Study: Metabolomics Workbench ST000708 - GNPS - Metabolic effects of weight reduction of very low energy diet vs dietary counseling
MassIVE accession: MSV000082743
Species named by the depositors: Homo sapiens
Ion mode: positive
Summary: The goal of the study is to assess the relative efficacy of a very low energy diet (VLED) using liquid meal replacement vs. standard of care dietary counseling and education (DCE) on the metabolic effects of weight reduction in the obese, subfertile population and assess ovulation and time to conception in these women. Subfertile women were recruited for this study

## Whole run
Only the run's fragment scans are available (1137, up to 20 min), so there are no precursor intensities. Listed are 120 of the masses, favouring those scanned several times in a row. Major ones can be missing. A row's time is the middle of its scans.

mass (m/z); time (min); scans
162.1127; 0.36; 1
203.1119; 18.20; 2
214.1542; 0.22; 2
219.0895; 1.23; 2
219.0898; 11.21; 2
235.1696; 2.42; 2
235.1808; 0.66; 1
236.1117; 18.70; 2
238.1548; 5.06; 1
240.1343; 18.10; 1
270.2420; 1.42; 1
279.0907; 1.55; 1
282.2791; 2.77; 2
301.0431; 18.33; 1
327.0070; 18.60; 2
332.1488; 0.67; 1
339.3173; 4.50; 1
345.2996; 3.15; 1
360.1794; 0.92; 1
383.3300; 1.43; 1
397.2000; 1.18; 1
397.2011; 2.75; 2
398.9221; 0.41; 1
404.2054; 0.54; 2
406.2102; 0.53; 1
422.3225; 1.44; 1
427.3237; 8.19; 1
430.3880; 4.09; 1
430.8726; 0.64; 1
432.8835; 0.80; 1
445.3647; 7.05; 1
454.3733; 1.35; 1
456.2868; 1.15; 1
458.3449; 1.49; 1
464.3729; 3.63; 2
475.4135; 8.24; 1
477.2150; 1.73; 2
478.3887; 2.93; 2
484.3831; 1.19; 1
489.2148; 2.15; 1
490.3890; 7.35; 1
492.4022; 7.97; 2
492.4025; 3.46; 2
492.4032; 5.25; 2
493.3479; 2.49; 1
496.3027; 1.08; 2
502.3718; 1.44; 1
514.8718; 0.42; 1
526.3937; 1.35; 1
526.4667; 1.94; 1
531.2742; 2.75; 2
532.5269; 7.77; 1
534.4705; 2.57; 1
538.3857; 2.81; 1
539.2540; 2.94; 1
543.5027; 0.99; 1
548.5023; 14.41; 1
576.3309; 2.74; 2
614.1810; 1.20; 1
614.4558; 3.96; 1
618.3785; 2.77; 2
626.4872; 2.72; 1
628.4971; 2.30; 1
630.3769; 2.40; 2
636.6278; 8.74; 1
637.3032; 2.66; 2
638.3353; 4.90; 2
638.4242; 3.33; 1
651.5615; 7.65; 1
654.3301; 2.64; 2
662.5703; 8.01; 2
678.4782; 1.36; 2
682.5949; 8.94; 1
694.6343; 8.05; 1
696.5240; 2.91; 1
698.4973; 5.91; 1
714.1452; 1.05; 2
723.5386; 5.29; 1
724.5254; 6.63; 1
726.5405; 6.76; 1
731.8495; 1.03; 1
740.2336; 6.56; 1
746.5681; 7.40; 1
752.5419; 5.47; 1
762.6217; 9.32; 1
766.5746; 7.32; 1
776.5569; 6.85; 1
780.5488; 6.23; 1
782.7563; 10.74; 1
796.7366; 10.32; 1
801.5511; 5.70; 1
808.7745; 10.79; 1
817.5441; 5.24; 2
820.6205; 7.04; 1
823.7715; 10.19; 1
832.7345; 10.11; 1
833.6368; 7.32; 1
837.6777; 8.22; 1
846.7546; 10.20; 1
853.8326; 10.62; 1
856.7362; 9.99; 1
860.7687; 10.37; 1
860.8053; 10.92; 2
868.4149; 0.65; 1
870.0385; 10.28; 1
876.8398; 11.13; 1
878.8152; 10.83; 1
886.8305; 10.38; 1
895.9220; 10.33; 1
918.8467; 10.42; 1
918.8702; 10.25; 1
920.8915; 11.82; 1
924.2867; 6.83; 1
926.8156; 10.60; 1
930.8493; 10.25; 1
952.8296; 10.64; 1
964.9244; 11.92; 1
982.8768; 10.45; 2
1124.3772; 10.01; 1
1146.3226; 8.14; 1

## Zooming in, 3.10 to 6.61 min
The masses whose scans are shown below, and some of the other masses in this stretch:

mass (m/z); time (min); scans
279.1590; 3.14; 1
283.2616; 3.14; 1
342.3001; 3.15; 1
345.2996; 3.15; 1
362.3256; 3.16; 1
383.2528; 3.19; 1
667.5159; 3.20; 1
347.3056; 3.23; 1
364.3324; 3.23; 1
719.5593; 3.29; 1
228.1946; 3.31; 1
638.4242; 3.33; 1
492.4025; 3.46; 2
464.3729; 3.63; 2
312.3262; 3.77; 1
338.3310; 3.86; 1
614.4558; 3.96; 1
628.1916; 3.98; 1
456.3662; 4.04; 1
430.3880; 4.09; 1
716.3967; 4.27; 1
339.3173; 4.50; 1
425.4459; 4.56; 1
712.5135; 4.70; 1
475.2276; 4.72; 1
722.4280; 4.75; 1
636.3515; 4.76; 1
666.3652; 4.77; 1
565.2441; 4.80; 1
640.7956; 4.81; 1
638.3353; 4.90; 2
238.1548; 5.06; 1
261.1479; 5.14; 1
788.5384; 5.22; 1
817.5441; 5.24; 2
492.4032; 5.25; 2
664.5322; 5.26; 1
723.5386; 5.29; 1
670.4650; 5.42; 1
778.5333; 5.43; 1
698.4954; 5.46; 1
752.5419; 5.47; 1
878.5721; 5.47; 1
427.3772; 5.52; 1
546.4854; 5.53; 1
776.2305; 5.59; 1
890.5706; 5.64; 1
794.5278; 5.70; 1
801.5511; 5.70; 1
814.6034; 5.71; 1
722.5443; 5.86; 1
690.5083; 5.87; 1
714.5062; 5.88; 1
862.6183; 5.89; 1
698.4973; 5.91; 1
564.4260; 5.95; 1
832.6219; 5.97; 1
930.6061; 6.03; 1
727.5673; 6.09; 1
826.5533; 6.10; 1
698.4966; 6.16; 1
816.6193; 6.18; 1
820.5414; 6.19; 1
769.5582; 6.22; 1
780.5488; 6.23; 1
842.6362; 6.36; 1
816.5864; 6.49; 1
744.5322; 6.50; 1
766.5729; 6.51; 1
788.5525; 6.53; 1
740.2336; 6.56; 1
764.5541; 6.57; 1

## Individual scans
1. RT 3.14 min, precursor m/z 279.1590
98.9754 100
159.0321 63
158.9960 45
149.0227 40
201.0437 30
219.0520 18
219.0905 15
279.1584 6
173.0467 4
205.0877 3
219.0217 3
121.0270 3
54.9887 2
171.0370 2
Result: Reads as calcium adduct ion (CaC10H27N2O4+). (p = 0.73)

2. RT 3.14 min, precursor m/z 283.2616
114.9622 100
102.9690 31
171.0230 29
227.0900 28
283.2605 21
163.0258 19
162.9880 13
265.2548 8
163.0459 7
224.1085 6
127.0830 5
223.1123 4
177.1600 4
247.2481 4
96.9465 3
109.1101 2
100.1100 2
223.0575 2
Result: Best ion formula, uncertain: C18H35O2+. Some main peaks are unassigned, so the spectrum may be mixed.

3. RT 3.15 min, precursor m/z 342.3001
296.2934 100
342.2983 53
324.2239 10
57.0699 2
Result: Ion formula C20H40NO3+; adduct and structure open. (p = 0.92).
Peaks: 342.2983 precursor; 296.2934 C19H38NO+ (CH2O2 lost)

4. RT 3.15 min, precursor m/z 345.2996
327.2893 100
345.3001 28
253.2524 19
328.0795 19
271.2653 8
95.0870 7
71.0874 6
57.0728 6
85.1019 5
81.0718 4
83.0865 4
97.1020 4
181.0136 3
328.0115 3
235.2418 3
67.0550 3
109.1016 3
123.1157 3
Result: C20H41O4+; most likely C20H40O4 as [M+H]+. No structure assigned. A better scan would help confirm this. (p = 0.84).
Peaks: 345.3001 precursor; 327.2893 C20H39O3+ (H2O lost); 253.2524 C17H33O+ (C3H8O3 lost); 85.1019 C6H13+

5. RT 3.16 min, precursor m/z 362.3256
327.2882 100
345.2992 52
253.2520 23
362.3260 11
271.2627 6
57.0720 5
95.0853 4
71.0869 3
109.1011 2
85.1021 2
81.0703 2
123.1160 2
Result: Elutes with scan 4, and together they fit one molecule, C20H40O4, as [M+H]+ there and [M+NH4]+ here. Likely the lipid MG 17:0 (C20H40O4, [M+NH4]+). (p = 0.83).
Peaks: 362.3260 precursor; 345.2992 C20H41O4+ (NH3 lost); 327.2882 C20H39O3+ (H2O + NH3 lost); 271.2627 C17H35O2+ (C3H9NO2 lost); 253.2520 C17H33O+; 95.0853 C7H11+

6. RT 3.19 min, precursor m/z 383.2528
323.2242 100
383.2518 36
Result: Best ion formula, uncertain: C20H40KO4+. This ion alone may not settle the call. Some main peaks are unassigned, so the spectrum may be mixed.

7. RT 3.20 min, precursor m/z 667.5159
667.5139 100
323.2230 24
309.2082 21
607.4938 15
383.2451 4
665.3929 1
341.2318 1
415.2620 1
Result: Losses from the precursor: C2H4O2 to 607.4938. Candidate ion formulas, none certain: C38H72N2O5P+ 0.12. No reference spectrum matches.

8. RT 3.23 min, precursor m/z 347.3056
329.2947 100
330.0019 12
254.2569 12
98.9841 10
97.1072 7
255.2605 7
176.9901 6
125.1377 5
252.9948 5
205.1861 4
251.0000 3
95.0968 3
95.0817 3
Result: Losses from the precursor: H2O to 329.2947. Candidate ion formulas, none certain: C22H39N2O+ 0.64. The first would be C22H38N2O as [M+H]+. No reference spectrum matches.

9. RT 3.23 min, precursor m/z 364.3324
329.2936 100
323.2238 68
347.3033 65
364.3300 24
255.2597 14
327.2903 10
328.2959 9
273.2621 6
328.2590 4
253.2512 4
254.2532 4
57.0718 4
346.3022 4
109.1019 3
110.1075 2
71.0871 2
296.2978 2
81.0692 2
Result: Best ion formula, uncertain: C20H44NO4+. The selected precursor is its M+2 isotope peak.

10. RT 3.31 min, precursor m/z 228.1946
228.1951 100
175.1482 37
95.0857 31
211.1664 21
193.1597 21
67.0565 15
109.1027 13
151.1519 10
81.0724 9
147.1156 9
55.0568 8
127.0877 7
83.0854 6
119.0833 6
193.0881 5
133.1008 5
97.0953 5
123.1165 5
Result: Ion formula C13H26NO2+; adduct and structure open. A better scan would help confirm this.

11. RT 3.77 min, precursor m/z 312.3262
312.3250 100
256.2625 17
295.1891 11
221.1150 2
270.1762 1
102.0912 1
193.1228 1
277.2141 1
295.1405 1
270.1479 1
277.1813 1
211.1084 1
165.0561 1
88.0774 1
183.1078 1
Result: C20H42NO+; most likely C20H41NO as [M+H]+. No structure assigned. (p = 0.92).
Peaks: 312.3250 precursor; 256.2625 C16H34NO+ (C4H8 lost); 102.0912 C5H12NO+

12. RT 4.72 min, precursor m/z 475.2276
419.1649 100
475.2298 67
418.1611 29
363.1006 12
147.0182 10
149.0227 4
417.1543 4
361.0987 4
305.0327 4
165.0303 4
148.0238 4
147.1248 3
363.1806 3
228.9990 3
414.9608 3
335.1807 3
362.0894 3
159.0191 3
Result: Losses from the precursor: C4H8 to 419.1649. Candidate ion formulas, none certain: C21H35N2O10+ 0.13. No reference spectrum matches.

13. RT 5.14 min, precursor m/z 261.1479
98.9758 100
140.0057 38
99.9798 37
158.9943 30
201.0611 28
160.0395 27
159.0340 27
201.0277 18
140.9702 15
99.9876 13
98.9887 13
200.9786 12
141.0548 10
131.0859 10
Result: Low-mass fragments fit 141.0548 C7H9O3+, 131.0859 C10H11+. No confident formula. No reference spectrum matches.

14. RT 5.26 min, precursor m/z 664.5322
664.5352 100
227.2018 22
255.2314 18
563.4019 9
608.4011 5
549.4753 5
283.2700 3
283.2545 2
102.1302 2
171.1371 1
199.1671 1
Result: Ion formula C36H74NO9+; adduct and structure open. A better scan would help confirm this.

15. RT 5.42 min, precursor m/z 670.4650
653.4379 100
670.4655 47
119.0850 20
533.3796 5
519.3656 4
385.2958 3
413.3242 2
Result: Best ion formula, uncertain: C40H64NO7+. (p = 0.87).
Peaks: 670.4655 precursor; 653.4379 C40H61O7+ (NH3 lost); 533.3796 C32H53O6+; 519.3656 C31H51O6+; 119.0850 C9H11+

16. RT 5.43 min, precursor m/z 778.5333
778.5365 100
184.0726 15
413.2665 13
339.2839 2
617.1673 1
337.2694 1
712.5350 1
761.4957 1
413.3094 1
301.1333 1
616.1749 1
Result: Fragments are those of a phosphatidylcholine. Mass fits PC 36:6, C44H76NO8P, as [M+H]+.
Peaks: 778.5365 precursor; 184.0726 C5H15NO4P+

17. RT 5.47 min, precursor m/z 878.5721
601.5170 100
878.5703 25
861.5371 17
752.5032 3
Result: [M+NH4]+ of PI 36:3, C45H81O13P (rule-based lipid annotation). Sum composition; the individual chains are not resolved.
Peaks: 878.5703 precursor; 601.5170 C39H69O4+

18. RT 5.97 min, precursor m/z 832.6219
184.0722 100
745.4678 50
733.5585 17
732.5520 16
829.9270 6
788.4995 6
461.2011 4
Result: Level 4: C49H87NO7P+.
Peaks: 184.0722 C5H15NO4P+

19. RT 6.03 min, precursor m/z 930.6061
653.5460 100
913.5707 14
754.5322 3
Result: C49H89NO13P+; most likely C49H85O13P as [M+NH4]+. No structure assigned. (p = 1.00)

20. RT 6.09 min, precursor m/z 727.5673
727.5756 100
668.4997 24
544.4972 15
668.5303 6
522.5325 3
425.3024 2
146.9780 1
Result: C39H81N2NaO6P+; most likely C39H81N2O6P as [M+Na]+. No structure assigned. (p = 0.92). Likely class: Sphingolipids.
Peaks: 727.5756 precursor; 668.5303 C37H76NNaO5P+ (C2H5NO lost); 668.4997 C36H72NNaO6P+ (C3H9N lost); 425.3024 C21H46O6P+

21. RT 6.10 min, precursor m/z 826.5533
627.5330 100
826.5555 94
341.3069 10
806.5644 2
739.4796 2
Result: Best ion formula, uncertain: C43H82NNaO10P+. This ion alone may not settle the call. (p = 0.86).
Peaks: 826.5555 precursor; 341.3069 C24H39N+•

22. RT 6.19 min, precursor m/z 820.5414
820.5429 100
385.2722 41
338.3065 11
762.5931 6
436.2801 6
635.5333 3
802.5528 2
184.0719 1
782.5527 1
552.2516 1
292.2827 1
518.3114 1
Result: A weak lead: PS O-40:7, C46H78NO9P, [M+H]+. (p = 0.66).
Peaks: 820.5429 precursor; 436.2801 C21H43NO6P+; 338.3065 C21H40NO2+

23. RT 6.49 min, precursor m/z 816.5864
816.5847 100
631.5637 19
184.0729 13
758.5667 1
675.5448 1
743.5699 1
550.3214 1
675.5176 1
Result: Best ion formula, uncertain: C46H84NNaO7P+. A better scan would help confirm this. (p = 0.71)

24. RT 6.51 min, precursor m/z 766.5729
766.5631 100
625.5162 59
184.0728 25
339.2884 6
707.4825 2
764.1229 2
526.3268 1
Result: No confident formula. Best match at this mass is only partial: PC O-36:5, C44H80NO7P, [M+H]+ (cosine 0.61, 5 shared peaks).

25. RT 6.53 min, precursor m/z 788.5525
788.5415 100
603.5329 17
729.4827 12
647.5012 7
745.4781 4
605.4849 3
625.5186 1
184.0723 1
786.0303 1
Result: Likely the lipid PC O-36:5 (C44H80NO7P, [M+Na]+). This ion alone may not settle the call. (p = 0.87).
Peaks: 729.4827 C41H71NaO7P+ (C3H9N lost)

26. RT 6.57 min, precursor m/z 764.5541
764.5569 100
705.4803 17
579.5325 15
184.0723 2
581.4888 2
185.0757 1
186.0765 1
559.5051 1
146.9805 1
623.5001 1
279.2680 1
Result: Likely the lipid PC O-34:3 (C42H80NO7P, [M+Na]+). This ion alone may not settle the call. (p = 0.76).
Peaks: 764.5569 precursor; 705.4803 C39H71NaO7P+ (C3H9N lost); 186.0765 C8H12NO4+; 146.9805 C2H5NaO4P+

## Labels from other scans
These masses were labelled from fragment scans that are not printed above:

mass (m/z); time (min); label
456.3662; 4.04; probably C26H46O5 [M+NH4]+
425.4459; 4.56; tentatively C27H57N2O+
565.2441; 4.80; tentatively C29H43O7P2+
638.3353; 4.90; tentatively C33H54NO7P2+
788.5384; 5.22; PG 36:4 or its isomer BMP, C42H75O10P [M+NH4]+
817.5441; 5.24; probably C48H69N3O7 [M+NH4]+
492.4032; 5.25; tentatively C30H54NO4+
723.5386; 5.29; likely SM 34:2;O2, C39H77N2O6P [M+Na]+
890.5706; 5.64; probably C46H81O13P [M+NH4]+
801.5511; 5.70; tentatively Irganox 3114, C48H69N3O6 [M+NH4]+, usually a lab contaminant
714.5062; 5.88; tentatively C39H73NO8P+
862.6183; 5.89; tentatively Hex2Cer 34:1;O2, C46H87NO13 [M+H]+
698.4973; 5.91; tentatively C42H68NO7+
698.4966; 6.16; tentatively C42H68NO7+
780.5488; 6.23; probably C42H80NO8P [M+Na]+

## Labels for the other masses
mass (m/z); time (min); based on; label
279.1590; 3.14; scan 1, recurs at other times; probably a calcium adduct ion (perhaps background, or a peak's tail)
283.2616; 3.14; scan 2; tentatively C18H35O2+ (the spectrum may be mixed)
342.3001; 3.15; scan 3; C20H40NO3+
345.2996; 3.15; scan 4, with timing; probably [M+H]+ of the molecule that gives 362.3256 (likely MG 17:0)
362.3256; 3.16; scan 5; likely MG 17:0, C20H40O4 [M+NH4]+
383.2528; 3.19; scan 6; tentatively C20H40KO4+ (the spectrum may be mixed)
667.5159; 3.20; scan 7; no label
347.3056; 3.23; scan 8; no label
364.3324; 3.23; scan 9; perhaps an isotope peak of C20H44NO4+
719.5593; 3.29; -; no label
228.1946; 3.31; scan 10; probably C13H26NO2+
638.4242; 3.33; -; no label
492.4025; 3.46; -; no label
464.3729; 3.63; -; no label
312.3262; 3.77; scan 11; probably C20H41NO [M+H]+
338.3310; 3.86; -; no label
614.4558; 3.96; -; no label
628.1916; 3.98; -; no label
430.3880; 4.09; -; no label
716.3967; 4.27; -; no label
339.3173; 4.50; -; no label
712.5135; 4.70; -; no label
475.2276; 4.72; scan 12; no label
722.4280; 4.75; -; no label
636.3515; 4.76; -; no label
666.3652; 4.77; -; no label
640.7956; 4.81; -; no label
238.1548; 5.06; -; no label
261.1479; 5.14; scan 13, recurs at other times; no label (perhaps background, or a peak's tail)
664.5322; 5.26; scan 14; probably C36H74NO9+
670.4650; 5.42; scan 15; tentatively C40H64NO7+
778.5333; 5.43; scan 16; PC 36:6, C44H76NO8P [M+H]+
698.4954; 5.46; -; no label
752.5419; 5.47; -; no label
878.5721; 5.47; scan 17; PI 36:3, C45H81O13P [M+NH4]+
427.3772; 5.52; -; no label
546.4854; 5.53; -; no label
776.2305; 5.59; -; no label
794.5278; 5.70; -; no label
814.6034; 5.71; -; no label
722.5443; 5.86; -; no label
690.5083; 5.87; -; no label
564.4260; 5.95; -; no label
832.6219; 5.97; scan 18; C49H87NO7P+
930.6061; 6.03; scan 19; probably C49H85O13P [M+NH4]+
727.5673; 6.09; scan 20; probably C39H81N2O6P [M+Na]+
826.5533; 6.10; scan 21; tentatively C43H82NNaO10P+
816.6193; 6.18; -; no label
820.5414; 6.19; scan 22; tentatively PS O-40:7, C46H78NO9P [M+H]+
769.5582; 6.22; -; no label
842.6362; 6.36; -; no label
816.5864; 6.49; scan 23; tentatively C46H84NNaO7P+
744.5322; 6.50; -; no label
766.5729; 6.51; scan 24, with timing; probably [M+H]+ of the molecule that gives 788.5525 (likely PC O-36:5)
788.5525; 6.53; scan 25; likely PC O-36:5, C44H80NO7P [M+Na]+
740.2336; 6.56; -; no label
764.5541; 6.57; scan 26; likely PC O-34:3, C42H80NO7P [M+Na]+

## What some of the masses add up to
- At 3.16 min, 2 masses probably come from one molecule, likely MG 17:0 (C20H40O4): 362.3256 [M+NH4]+ and 345.2996 [M+H]+.
- At 6.53 min, 2 masses probably come from one molecule, likely PC O-36:5 (C44H80NO7P): 788.5525 [M+Na]+ and 766.5729 [M+H]+.